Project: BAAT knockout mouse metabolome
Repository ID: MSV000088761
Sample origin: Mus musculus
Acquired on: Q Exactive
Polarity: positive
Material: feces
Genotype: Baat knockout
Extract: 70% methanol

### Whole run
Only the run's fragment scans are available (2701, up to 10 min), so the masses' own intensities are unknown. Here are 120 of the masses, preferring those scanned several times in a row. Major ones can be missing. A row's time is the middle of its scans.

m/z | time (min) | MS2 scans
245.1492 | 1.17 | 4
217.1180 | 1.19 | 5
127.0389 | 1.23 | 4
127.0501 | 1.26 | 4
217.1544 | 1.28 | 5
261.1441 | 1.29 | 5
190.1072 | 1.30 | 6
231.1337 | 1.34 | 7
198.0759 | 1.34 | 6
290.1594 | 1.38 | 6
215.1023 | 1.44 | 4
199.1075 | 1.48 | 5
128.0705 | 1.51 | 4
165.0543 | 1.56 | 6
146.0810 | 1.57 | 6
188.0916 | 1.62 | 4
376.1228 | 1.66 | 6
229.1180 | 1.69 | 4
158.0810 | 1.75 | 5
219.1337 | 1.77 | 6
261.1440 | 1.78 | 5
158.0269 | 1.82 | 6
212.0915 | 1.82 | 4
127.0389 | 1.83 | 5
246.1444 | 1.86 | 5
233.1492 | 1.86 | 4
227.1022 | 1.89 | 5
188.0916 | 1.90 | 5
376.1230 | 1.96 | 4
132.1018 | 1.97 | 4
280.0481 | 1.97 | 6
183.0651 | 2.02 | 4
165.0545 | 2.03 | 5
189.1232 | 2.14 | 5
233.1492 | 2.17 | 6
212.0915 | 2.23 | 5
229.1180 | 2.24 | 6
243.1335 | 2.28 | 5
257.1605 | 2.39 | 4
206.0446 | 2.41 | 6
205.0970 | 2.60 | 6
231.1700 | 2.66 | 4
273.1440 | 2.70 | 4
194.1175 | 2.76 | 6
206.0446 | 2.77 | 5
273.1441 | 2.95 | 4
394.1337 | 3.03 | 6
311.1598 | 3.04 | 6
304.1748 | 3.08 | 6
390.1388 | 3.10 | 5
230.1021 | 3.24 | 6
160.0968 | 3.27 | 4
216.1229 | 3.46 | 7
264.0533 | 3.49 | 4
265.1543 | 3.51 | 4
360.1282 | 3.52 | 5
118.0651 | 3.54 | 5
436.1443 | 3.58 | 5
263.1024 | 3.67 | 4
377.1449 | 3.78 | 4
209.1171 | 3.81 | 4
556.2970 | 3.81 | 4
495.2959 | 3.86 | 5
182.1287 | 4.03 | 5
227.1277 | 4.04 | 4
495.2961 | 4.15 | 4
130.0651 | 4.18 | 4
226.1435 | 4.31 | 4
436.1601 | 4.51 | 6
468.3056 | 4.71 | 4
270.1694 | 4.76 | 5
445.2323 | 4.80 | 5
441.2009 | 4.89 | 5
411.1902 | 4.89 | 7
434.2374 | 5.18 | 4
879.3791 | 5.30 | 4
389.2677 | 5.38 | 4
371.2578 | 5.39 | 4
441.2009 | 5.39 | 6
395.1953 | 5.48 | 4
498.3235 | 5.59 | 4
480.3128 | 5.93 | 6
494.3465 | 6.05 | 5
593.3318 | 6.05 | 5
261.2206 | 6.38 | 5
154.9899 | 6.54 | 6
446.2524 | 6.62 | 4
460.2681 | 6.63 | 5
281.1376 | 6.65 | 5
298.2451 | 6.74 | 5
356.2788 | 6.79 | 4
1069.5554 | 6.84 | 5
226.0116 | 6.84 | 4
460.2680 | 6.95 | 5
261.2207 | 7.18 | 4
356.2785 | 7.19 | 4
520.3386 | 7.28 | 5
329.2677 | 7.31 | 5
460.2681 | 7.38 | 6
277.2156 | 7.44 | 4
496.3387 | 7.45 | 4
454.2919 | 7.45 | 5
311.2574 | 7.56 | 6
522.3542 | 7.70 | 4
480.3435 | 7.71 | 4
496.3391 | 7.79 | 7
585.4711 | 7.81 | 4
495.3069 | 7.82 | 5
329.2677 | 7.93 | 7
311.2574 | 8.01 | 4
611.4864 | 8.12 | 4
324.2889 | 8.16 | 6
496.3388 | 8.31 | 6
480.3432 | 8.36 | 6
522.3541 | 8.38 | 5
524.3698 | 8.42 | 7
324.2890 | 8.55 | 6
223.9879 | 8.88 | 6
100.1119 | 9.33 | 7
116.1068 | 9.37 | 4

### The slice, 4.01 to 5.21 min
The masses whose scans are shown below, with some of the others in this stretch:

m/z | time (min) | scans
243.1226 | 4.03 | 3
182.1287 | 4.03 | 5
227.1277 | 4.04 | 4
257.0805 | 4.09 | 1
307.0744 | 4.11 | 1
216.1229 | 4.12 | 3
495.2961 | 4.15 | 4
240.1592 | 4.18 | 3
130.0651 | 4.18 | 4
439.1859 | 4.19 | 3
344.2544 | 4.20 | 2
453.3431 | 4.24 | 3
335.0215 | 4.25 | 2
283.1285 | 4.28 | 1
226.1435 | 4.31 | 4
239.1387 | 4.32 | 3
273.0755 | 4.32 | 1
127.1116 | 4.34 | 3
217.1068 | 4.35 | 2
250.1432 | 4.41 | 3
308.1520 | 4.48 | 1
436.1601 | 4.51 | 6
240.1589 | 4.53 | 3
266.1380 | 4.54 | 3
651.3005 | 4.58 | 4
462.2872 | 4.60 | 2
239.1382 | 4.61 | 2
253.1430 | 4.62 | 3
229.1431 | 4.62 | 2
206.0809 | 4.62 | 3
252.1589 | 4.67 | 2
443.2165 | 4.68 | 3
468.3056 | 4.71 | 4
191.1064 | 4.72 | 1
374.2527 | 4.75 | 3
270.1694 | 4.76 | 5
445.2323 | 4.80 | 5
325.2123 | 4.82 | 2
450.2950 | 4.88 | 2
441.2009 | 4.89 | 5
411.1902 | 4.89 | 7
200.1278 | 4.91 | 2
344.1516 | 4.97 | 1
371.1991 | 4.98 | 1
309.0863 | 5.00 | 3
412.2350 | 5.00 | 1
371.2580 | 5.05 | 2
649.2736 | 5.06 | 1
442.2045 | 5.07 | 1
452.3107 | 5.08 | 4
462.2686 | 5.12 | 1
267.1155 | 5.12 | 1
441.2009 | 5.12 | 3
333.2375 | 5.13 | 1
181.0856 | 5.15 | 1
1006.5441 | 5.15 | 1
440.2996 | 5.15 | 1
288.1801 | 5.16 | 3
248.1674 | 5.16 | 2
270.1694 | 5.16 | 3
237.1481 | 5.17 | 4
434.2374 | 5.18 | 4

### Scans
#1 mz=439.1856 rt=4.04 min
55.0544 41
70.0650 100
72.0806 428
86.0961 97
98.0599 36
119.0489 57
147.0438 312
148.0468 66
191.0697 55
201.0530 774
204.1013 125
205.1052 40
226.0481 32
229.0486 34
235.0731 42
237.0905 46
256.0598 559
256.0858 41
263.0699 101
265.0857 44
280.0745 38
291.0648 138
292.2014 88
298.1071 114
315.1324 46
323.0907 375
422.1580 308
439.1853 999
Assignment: C24H27N2O6+; most likely C24H26N2O6 as [M+H]+. No structure assigned. A better scan would help confirm this.
Peaks: m/z 55.0544 C4H7+; m/z 70.0650 C4H8N+; m/z 72.0806 C4H10N+; m/z 86.0961 C5H12N+; m/z 98.0599 C5H8NO+; m/z 119.0489 C8H7O+; m/z 147.0438 C9H7O2+; m/z 191.0697 C11H11O3+; m/z 204.1013 C12H14NO2+; m/z 229.0486 C13H9O4+; m/z 237.0905 C16H13O2+; m/z 256.0598 C14H10NO4+; m/z 263.0699 C17H11O3+; m/z 265.0857 C17H13O3+; m/z 291.0648 C18H11O4+; m/z 298.1071 C17H16NO4+; m/z 315.1324 C17H19N2O4+; m/z 323.0907 C19H15O5+; m/z 422.1580 C24H24NO6+ (NH3 lost); m/z 439.1853 C24H27N2O6+ (precursor)

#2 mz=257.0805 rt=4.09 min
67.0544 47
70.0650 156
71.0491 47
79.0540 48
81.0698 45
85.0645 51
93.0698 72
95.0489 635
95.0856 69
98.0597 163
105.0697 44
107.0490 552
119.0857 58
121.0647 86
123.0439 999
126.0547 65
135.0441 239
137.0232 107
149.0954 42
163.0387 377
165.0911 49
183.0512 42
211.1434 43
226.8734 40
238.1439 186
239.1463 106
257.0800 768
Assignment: Fragments with one fitting formula: 126.0547 C6H8NO2+, 123.0439 C7H7O2+, 121.0647 C8H9O+, 119.0857 C9H11+, 107.0490 C7H7O+, 98.0597 C5H8NO+, 95.0489 C6H7O+, 93.0698 C7H9+, 85.0645 C5H9O+, 70.0650 C4H8N+. Formula: undetermined. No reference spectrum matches.

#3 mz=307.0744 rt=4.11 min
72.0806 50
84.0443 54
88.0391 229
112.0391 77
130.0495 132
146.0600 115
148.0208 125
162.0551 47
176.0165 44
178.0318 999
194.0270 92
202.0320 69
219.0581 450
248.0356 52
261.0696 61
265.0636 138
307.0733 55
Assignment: C14H15N2O4S+; most likely C14H14N2O4S as [M+H]+. No structure assigned.
Peaks: m/z 72.0806 C4H10N+; m/z 84.0443 C4H6NO+; m/z 88.0391 C3H6NO2+; m/z 112.0391 C5H6NO2+; m/z 130.0495 C5H8NO3+; m/z 146.0600 C9H8NO+; m/z 148.0208 C8H6NS+; m/z 162.0551 C9H8NO2+; m/z 176.0165 C9H6NOS+; m/z 178.0318 C9H8NOS+; m/z 194.0270 C9H8NO2S+; m/z 202.0320 C11H8NOS+; m/z 219.0581 C11H11N2OS+ (C3H4O3 lost); m/z 261.0696 C13H13N2O2S+ (CH2O2 lost); m/z 265.0636 C12H13N2O3S+ (C2H2O lost); m/z 307.0733 C14H15N2O4S+ (precursor)

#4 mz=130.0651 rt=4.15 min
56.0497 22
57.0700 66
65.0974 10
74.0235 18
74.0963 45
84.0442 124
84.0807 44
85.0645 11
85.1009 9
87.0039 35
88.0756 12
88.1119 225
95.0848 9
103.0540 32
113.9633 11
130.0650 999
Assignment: Tentative composition C9H8N+. Possibly formed in the source.

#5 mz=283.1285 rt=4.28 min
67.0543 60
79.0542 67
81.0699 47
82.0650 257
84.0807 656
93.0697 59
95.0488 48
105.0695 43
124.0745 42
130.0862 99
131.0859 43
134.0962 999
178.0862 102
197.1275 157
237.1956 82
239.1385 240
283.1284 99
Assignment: Losses from the precursor: CO2 to 239.1385, C3H2O3 to 197.1275. Formula candidates: C13H19N2O5+, score 0.62. The first would be C13H18N2O5 as [M+H]+. Assuming C13H19N2O5+: fragment formulas: 239.1385 C12H19N2O3+, 197.1275 C10H17N2O2+, 178.0862 C10H12NO2+, 134.0962 C9H12N+, 131.0859 C10H11+, 130.0862 C6H12NO2+, 124.0745 C7H10NO+, 105.0695 C8H9+, 95.0488 C6H7O+, 93.0697 C7H9+, 84.0807 C5H10N+, 82.0650 C5H8N+, 81.0699 C6H9+, 79.0542 C6H7+, 67.0543 C5H7+. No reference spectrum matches.

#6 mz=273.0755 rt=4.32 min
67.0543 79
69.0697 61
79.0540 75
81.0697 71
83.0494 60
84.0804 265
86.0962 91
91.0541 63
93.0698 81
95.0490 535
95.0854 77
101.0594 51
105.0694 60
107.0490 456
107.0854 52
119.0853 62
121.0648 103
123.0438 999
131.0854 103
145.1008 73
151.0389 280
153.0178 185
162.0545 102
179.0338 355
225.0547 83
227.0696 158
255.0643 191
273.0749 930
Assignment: Losses from the precursor: H2O to 255.0643, CH2O2 to 227.0696. Fragments with one fitting formula: 131.0854 C10H11+, 123.0438 C7H7O2+, 121.0648 C8H9O+, 119.0853 C9H11+, 107.0490 C7H7O+, 105.0694 C8H9+, 101.0594 C5H9O2+, 95.0490 C6H7O+, 93.0698 C7H9+, 91.0541 C7H7+, 86.0962 C5H12N+, 84.0804 C5H10N+, 83.0494 C5H7O+, 79.0540 C6H7+, 69.0697 C5H9+, 67.0543 C5H7+. Formula: undetermined. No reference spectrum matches.

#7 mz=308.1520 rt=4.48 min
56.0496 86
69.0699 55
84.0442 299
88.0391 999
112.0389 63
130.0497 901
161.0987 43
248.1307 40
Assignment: Formula candidates: C13H26NO5S+, score 0.87. The first would be C13H25NO5S as [M+H]+. Assuming C13H26NO5S+: fragments: 248.1307 C11H22NO3S+, 161.0987 C8H17OS+, 130.0497 C5H8NO3+, 112.0389 C5H6NO2+, 88.0391 C3H6NO2+, 84.0442 C4H6NO+, 69.0699 C5H9+, 56.0496 C3H6N+. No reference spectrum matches.

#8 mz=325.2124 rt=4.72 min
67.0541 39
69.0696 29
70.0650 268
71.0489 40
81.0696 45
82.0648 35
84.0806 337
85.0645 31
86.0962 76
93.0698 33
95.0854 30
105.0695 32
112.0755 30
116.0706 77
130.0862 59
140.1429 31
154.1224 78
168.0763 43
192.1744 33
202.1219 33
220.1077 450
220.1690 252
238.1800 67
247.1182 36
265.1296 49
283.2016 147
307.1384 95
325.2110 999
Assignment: Losses from the precursor: C2H2O to 283.2016. Fragments with one fitting formula: 154.1224 C9H16NO+, 140.1429 C9H18N+, 130.0862 C6H12NO2+, 116.0706 C5H10NO2+, 112.0755 C6H10NO+, 105.0695 C8H9+, 95.0854 C7H11+, 93.0698 C7H9+, 86.0962 C5H12N+, 85.0645 C5H9O+, 84.0806 C5H10N+, 82.0648 C5H8N+, 81.0696 C6H9+, 71.0489 C4H7O+, 70.0650 C4H8N+, 69.0696 C5H9+, 67.0541 C5H7+. Formula: undetermined. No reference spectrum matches.

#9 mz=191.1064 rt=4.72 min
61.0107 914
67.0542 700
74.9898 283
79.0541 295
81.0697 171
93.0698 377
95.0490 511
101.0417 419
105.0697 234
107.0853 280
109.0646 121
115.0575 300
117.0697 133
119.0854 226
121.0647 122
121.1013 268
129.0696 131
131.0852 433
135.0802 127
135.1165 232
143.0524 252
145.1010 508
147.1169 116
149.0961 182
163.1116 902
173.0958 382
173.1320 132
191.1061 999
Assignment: Ion formula C12H15O2+; adduct and structure open.
Peaks: m/z 67.0542 C5H7+; m/z 79.0541 C6H7+; m/z 81.0697 C6H9+; m/z 93.0698 C7H9+ (C5H6O2 lost); m/z 95.0490 C6H7O+ (C6H8O lost); m/z 105.0697 C8H9+ (C4H6O2 lost); m/z 107.0853 C8H11+ (C4H4O2 lost); m/z 109.0646 C7H9O+ (C5H6O lost); m/z 117.0697 C9H9+ (C3H6O2 lost); m/z 119.0854 C9H11+ (C3H4O2 lost); m/z 121.0647 C8H9O+ (C4H6O lost); m/z 121.1013 C9H13+ (C3H2O2 lost); m/z 129.0696 C10H9+ (C2H6O2 lost); m/z 131.0852 C10H11+ (C2H4O2 lost); m/z 135.0802 C9H11O+ (C3H4O lost); m/z 135.1165 C10H15+ (C2O2 lost); m/z 145.1010 C11H13+ (CH2O2 lost); m/z 147.1169 C11H15+ (CO2 lost); m/z 149.0961 C10H13O+ (C2H2O lost); m/z 163.1116 C11H15O+ (CO lost); m/z 173.0958 C12H13O+ (H2O lost); m/z 191.1061 C12H15O2+ (precursor)

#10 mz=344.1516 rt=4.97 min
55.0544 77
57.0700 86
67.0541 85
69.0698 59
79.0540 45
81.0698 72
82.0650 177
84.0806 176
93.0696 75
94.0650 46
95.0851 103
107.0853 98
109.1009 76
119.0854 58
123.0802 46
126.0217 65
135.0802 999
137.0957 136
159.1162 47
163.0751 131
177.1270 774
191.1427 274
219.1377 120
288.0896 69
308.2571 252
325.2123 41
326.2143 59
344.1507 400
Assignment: Formula candidates: C16H26NO5S+, score 0.73; C19H23ClN3O+, score 0.24. Assuming C16H26NO5S+: fragments: 288.0896 C12H18NO5S+, 219.1377 C14H19O2+, 191.1427 C13H19O+, 177.1270 C12H17O+, 163.0751 C10H11O2+, 159.1162 C12H15+, 137.0957 C9H13O+, 135.0802 C9H11O+, 126.0217 C2H8NO3S+, 123.0802 C8H11O+, 119.0854 C9H11+, 109.1009 C8H13+, 107.0853 C8H11+, 95.0851 C7H11+, 94.0650 C6H8N+, 93.0696 C7H9+, 84.0806 C5H10N+, 82.0650 C5H8N+, 81.0698 C6H9+, 79.0540 C6H7+, 69.0698 C5H9+, 67.0541 C5H7+, 57.0700 C4H9+, 55.0544 C4H7+. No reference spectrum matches.

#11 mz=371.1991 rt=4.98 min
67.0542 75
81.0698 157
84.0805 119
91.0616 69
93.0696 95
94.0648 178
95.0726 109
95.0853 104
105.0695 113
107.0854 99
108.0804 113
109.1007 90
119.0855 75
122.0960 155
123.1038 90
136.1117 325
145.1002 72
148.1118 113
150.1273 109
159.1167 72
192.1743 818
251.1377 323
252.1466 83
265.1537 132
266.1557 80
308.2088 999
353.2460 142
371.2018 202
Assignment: Formula candidates: C18H31N2O4S+, score 0.50. The first would be C18H30N2O4S as [M+H]+. Assuming C18H31N2O4S+: peaks explained: 265.1537 C14H21N2O3+, 251.1377 C13H19N2O3+, 192.1743 C13H22N+, 159.1167 C12H15+, 150.1273 C10H16N+, 148.1118 C10H14N+, 145.1002 C11H13+, 136.1117 C9H14N+, 122.0960 C8H12N+, 119.0855 C9H11+, 109.1007 C8H13+, 108.0804 C7H10N+, 107.0854 C8H11+, 105.0695 C8H9+, 95.0853 C7H11+, 94.0648 C6H8N+, 93.0696 C7H9+, 84.0805 C5H10N+, 81.0698 C6H9+, 67.0542 C5H7+. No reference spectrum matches.

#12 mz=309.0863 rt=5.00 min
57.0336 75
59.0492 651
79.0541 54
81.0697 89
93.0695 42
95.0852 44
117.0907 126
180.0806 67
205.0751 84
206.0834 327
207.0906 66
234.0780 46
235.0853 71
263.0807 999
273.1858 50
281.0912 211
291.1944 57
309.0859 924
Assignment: Likely Flazin, O=C(O)c1cc2c([nH]c3ccccc32)c(-c2ccc(CO)o2)n1 (C17H12N2O4, [M+H]+). Class: Harmala alkaloids.
Peaks: m/z 57.0336 C3H5O+; m/z 79.0541 C6H7+; m/z 180.0806 C13H10N+; m/z 205.0751 C14H9N2+; m/z 206.0834 C14H10N2+•; m/z 207.0906 C14H11N2+; m/z 235.0853 C15H11N2O+ (C2H2O3 lost); m/z 263.0807 C16H11N2O2+ (CH2O2 lost); m/z 281.0912 C16H13N2O3+ (CO lost); m/z 309.0859 C17H13N2O4+ (precursor)
Ranked candidates for C17H12N2O4 [M+H]+: Flazin, O=C(O)c1cc2c([nH]c3ccccc32)c(-c2ccc(CO)o2)n1 72%; none of these 28%

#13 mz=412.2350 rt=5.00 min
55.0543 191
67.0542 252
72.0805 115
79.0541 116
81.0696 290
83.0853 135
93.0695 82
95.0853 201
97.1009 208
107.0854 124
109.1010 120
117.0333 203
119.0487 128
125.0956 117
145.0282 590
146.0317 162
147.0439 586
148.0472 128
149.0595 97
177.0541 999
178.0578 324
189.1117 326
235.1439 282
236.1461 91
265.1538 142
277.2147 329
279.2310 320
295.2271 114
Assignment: Tentative composition C18H38NO7S+. A better scan would help confirm this.
Peaks: m/z 55.0543 C4H7+; m/z 67.0542 C5H7+; m/z 79.0541 C6H7+; m/z 81.0696 C6H9+; m/z 83.0853 C6H11+; m/z 93.0695 C7H9+; m/z 95.0853 C7H11+; m/z 97.1009 C7H13+; m/z 107.0854 C8H11+; m/z 109.1010 C8H13+; m/z 117.0333 C8H5O+; m/z 119.0487 C8H7O+; m/z 125.0956 C8H13O+; m/z 145.0282 C9H5O2+; m/z 147.0439 C9H7O2+; m/z 149.0595 C9H9O2+; m/z 177.0541 C10H9O3+; m/z 189.1117 C9H17O4+

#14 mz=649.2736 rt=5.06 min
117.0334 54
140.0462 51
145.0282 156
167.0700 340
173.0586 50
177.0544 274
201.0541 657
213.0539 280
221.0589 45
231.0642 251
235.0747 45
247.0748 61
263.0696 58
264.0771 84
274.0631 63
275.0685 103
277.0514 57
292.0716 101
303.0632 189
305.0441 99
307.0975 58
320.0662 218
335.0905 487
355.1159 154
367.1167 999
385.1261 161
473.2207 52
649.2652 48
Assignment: C35H41N2O10+; most likely C35H40N2O10 as [M+H]+. No structure assigned.
Peaks: m/z 117.0334 C8H5O+; m/z 145.0282 C9H5O2+; m/z 167.0700 C9H11O3+; m/z 173.0586 C11H9O2+; m/z 177.0544 C10H9O3+; m/z 201.0541 C12H9O3+; m/z 213.0539 C13H9O3+; m/z 221.0589 C15H9O2+; m/z 231.0642 C13H11O4+; m/z 235.0747 C16H11O2+; m/z 247.0748 C17H11O2+; m/z 263.0696 C17H11O3+; m/z 292.0716 C18H12O4+•; m/z 320.0662 C19H12O5+•; m/z 335.0905 C20H15O5+; m/z 355.1159 C20H19O6+; m/z 367.1167 C21H19O6+; m/z 385.1261 C21H21O7+; m/z 473.2207 C32H29N2O2+
Ranked candidates for C35H40N2O10 [M+H]+: COc1cc(C=CC(=O)NCCCCNC(=O)C=Cc2cc(OC)c3c(c2)C(CO)C(c2cc(OC)c(O)c(OC)c2)O3)ccc1O (in silico) 10%; none of these 90%

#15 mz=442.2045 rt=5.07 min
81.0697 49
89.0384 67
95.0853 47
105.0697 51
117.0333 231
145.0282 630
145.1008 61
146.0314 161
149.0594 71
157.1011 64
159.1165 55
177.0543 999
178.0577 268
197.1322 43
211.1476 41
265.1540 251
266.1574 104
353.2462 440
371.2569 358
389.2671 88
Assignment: Tentatively Diferuloyl putrescine, COc1cc(C=CC(=O)NCCCCNC(=O)C=Cc2ccc(O)c(OC)c2)ccc1O or a related isomer (C24H28N2O6, [M+H]+). The selected precursor is its M+1 isotope peak.

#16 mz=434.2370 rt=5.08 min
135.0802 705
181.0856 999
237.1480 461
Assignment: C20H36NO9+; most likely C20H32O9 as [M+NH4]+. No structure assigned.
Peaks: m/z 135.0802 C9H11O+; m/z 181.0856 C10H13O3+; m/z 237.1480 C14H21O3+

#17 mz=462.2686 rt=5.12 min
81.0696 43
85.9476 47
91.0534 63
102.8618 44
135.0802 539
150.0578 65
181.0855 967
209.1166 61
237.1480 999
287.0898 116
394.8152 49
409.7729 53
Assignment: Formula candidates: C22H40NO9+, score 0.75. Assuming C22H40NO9+: peaks explained: 237.1480 C14H21O3+, 209.1166 C12H17O3+, 181.0855 C10H13O3+, 135.0802 C9H11O+, 91.0534 C7H7+, 81.0696 C6H9+. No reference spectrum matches.

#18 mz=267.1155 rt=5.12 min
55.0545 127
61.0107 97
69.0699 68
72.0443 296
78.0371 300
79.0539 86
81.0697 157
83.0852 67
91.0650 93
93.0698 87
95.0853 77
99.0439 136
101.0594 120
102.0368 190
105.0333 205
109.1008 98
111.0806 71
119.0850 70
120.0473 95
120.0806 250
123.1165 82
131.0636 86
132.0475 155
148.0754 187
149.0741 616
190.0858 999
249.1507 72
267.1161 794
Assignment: [M+H]+ of C13H18N2O2S; best candidate, uncertain: 3-[(2-phenylacetyl)amino]-N-(2-sulfanylethyl)propanamide, O=C(CCNC(=O)Cc1ccccc1)NCCS.
Peaks: m/z 55.0545 C4H7+; m/z 61.0107 C2H5S+; m/z 69.0699 C5H9+; m/z 72.0443 C3H6NO+; m/z 78.0371 C2H8NS+; m/z 79.0539 C6H7+; m/z 81.0697 C6H9+; m/z 83.0852 C6H11+; m/z 93.0698 C7H9+; m/z 95.0853 C7H11+; m/z 99.0439 C5H7O2+; m/z 101.0594 C5H9O2+; m/z 102.0368 C4H8NS+; m/z 105.0333 C7H5O+; m/z 109.1008 C8H13+; m/z 111.0806 C7H11O+; m/z 119.0850 C9H11+; m/z 120.0473 C4H10NOS+; m/z 120.0806 C8H10N+; m/z 123.1165 C9H15+; m/z 131.0636 C5H11N2S+; m/z 132.0475 C5H10NOS+; m/z 148.0754 C9H10NO+; m/z 149.0741 C5H13N2OS+; m/z 190.0858 C11H12NO2+ (C2H7NS lost); m/z 267.1161 C13H19N2O2S+ (precursor)
Ranked candidates for C13H18N2O2S [M+H]+: 3-[(2-phenylacetyl)amino]-N-(2-sulfanylethyl)propanamide, O=C(CCNC(=O)Cc1ccccc1)NCCS 69%; none of these 31%

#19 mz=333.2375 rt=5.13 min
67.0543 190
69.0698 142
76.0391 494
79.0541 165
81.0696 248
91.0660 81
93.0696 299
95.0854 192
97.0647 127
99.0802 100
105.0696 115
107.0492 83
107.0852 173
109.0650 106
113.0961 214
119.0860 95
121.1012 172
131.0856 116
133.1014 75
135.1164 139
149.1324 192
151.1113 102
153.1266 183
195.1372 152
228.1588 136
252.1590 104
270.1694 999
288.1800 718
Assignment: Losses from the precursor: C2H7N to 288.1800. Formula candidates: C16H33N2O5+, score 0.61. The first would be C16H32N2O5 as [M+H]+. Assuming C16H33N2O5+: assigned ions: 288.1800 C14H26NO5+, 270.1694 C14H24NO4+, 252.1590 C14H22NO3+, 228.1588 C12H22NO3+, 153.1266 C10H17O+, 151.1113 C10H15O+, 149.1324 C11H17+, 135.1164 C10H15+, 133.1014 C10H13+, 131.0856 C10H11+, 121.1012 C9H13+, 119.0860 C9H11+, 113.0961 C7H13O+, 109.0650 C7H9O+, 107.0852 C8H11+, 107.0492 C7H7O+, 105.0696 C8H9+, 99.0802 C6H11O+, 97.0647 C6H9O+, 95.0854 C7H11+, 93.0696 C7H9+, 81.0696 C6H9+, 79.0541 C6H7+, 76.0391 C2H6NO2+, 69.0698 C5H9+, 67.0543 C5H7+. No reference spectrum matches.

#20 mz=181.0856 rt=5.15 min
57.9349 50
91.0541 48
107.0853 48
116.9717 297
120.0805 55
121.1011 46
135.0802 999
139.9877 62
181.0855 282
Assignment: C10H13O3+; most likely C10H12O3 as [M+H]+. No structure assigned.
Peaks: m/z 91.0541 C7H7+ (C3H6O3 lost); m/z 107.0853 C8H11+ (C2H2O3 lost); m/z 135.0802 C9H11O+ (CH2O2 lost); m/z 181.0855 C10H13O3+ (precursor)

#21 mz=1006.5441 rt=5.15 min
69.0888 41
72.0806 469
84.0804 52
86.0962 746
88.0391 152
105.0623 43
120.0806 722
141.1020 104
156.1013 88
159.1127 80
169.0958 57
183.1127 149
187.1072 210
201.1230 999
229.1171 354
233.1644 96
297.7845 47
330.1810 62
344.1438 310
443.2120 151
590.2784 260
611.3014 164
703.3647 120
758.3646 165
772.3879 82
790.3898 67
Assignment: C47H76N9O15+; most likely C47H75N9O15 as [M+H]+. No structure assigned.
Peaks: m/z 72.0806 C4H10N+; m/z 84.0804 C5H10N+; m/z 86.0962 C5H12N+; m/z 88.0391 C3H6NO2+; m/z 120.0806 C8H10N+; m/z 141.1020 C7H13N2O+; m/z 156.1013 C8H14NO2+; m/z 159.1127 C7H15N2O2+; m/z 183.1127 C9H15N2O2+; m/z 187.1072 C8H15N2O3+; m/z 201.1230 C9H17N2O3+; m/z 229.1171 C10H17N2O4+; m/z 233.1644 C14H21N2O+; m/z 330.1810 C18H24N3O3+

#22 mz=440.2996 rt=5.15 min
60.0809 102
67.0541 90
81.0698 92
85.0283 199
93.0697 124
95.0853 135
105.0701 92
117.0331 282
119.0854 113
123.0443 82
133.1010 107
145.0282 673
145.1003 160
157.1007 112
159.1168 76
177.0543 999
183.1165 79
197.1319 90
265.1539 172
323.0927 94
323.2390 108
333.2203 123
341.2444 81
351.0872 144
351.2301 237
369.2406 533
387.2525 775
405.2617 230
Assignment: C24H42NO6+; most likely C24H38O6 as [M+NH4]+. No structure assigned. Class: Steroids and steroid derivatives. A better scan would help confirm this.
Peaks: m/z 67.0541 C5H7+; m/z 81.0698 C6H9+; m/z 85.0283 C4H5O2+; m/z 93.0697 C7H9+; m/z 95.0853 C7H11+; m/z 105.0701 C8H9+; m/z 117.0331 C8H5O+; m/z 119.0854 C9H11+; m/z 123.0443 C7H7O2+; m/z 133.1010 C10H13+; m/z 145.0282 C9H5O2+; m/z 145.1003 C11H13+; m/z 157.1007 C12H13+; m/z 159.1168 C12H15+; m/z 177.0543 C10H9O3+; m/z 183.1165 C14H15+; m/z 197.1319 C15H17+; m/z 351.2301 C24H31O2+; m/z 369.2406 C24H33O3+; m/z 387.2525 C24H35O4+ (2 H2O + NH3 lost); m/z 405.2617 C24H37O5+ (H2O + NH3 lost)
Ranked candidates for C24H38O6 [M+NH4]+: CC(CCC(=O)O)C1CCC2C3C(O)CC4CC(O)CCC4(C)C3C(=O)C(O)C12C 8%; CC(CCC(=O)O)C1CCC2C3C(O)CC4CC(O)CCC4(C)C3CC(=O)OC12C 6%; CC(CCC(=O)O)C1CCC2C3C(O)C(=O)C4CC(O)CCC4(C)C3CC(O)C12C 3%; CC(CC(O)C(=O)O)C1CCC2C3C(O)CC4CC(=O)CCC4(C)C3CC(O)C12C (in silico) 3%; CC(CCC(=O)O)C1CCC2C3C(O)CC4CC(O)CCC4(C)C3(O)CC(=O)C12C 3%; none of these 77%

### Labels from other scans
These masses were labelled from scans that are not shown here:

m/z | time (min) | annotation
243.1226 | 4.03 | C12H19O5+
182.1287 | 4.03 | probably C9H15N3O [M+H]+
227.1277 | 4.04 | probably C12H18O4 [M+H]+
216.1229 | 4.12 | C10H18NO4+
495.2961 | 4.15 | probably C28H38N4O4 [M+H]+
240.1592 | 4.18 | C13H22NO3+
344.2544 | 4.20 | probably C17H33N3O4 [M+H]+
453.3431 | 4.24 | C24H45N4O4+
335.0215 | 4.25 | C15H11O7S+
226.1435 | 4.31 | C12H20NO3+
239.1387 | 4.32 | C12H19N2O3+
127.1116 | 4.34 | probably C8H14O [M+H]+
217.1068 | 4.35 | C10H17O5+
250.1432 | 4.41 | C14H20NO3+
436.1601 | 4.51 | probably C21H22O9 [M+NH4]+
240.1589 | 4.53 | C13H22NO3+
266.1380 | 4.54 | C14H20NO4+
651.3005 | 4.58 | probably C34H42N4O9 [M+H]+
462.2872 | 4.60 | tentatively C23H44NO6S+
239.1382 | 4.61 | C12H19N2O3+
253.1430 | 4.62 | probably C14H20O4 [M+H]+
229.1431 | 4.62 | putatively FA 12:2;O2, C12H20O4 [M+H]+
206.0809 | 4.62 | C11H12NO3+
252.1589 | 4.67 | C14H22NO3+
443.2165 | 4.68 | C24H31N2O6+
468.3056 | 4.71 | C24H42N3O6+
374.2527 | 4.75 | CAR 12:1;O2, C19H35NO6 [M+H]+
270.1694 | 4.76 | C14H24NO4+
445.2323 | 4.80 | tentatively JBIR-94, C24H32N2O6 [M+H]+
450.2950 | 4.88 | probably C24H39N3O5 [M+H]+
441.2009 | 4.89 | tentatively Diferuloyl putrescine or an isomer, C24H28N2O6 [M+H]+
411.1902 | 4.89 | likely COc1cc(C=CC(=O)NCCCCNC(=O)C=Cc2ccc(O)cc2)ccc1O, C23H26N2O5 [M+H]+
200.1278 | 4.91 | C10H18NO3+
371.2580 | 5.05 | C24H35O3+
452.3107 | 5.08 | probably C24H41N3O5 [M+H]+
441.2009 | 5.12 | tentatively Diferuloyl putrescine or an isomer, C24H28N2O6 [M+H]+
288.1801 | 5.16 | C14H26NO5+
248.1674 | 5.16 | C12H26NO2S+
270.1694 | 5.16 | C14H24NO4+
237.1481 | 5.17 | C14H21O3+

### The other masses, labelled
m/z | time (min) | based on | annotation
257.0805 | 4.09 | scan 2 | unassigned
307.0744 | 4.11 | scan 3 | probably C14H14N2O4S [M+H]+
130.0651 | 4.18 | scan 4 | tentatively C9H8N+
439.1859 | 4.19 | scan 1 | probably C24H26N2O6 [M+H]+
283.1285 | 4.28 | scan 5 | unassigned
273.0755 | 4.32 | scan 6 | unassigned
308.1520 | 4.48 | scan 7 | unassigned
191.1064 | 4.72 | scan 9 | C12H15O2+
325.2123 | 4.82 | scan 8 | unassigned
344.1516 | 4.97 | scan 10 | unassigned
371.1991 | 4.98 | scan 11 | unassigned
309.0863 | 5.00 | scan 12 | likely Flazin, C17H12N2O4 [M+H]+
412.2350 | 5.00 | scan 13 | tentatively C18H38NO7S+
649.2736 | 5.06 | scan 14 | probably C35H40N2O10 [M+H]+
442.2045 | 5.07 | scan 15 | perhaps an isotope peak of C24H29N2O6+
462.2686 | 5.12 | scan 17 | unassigned
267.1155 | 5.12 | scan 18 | tentatively 3-[(2-phenylacetyl)amino]-N-(2-sulfanylethyl)propanamide, C13H18N2O2S [M+H]+
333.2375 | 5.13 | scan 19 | unassigned
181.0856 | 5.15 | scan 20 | probably C10H12O3 [M+H]+
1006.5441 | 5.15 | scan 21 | probably C47H75N9O15 [M+H]+
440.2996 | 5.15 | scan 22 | probably C24H38O6 [M+NH4]+
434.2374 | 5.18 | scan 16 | probably C20H32O9 [M+NH4]+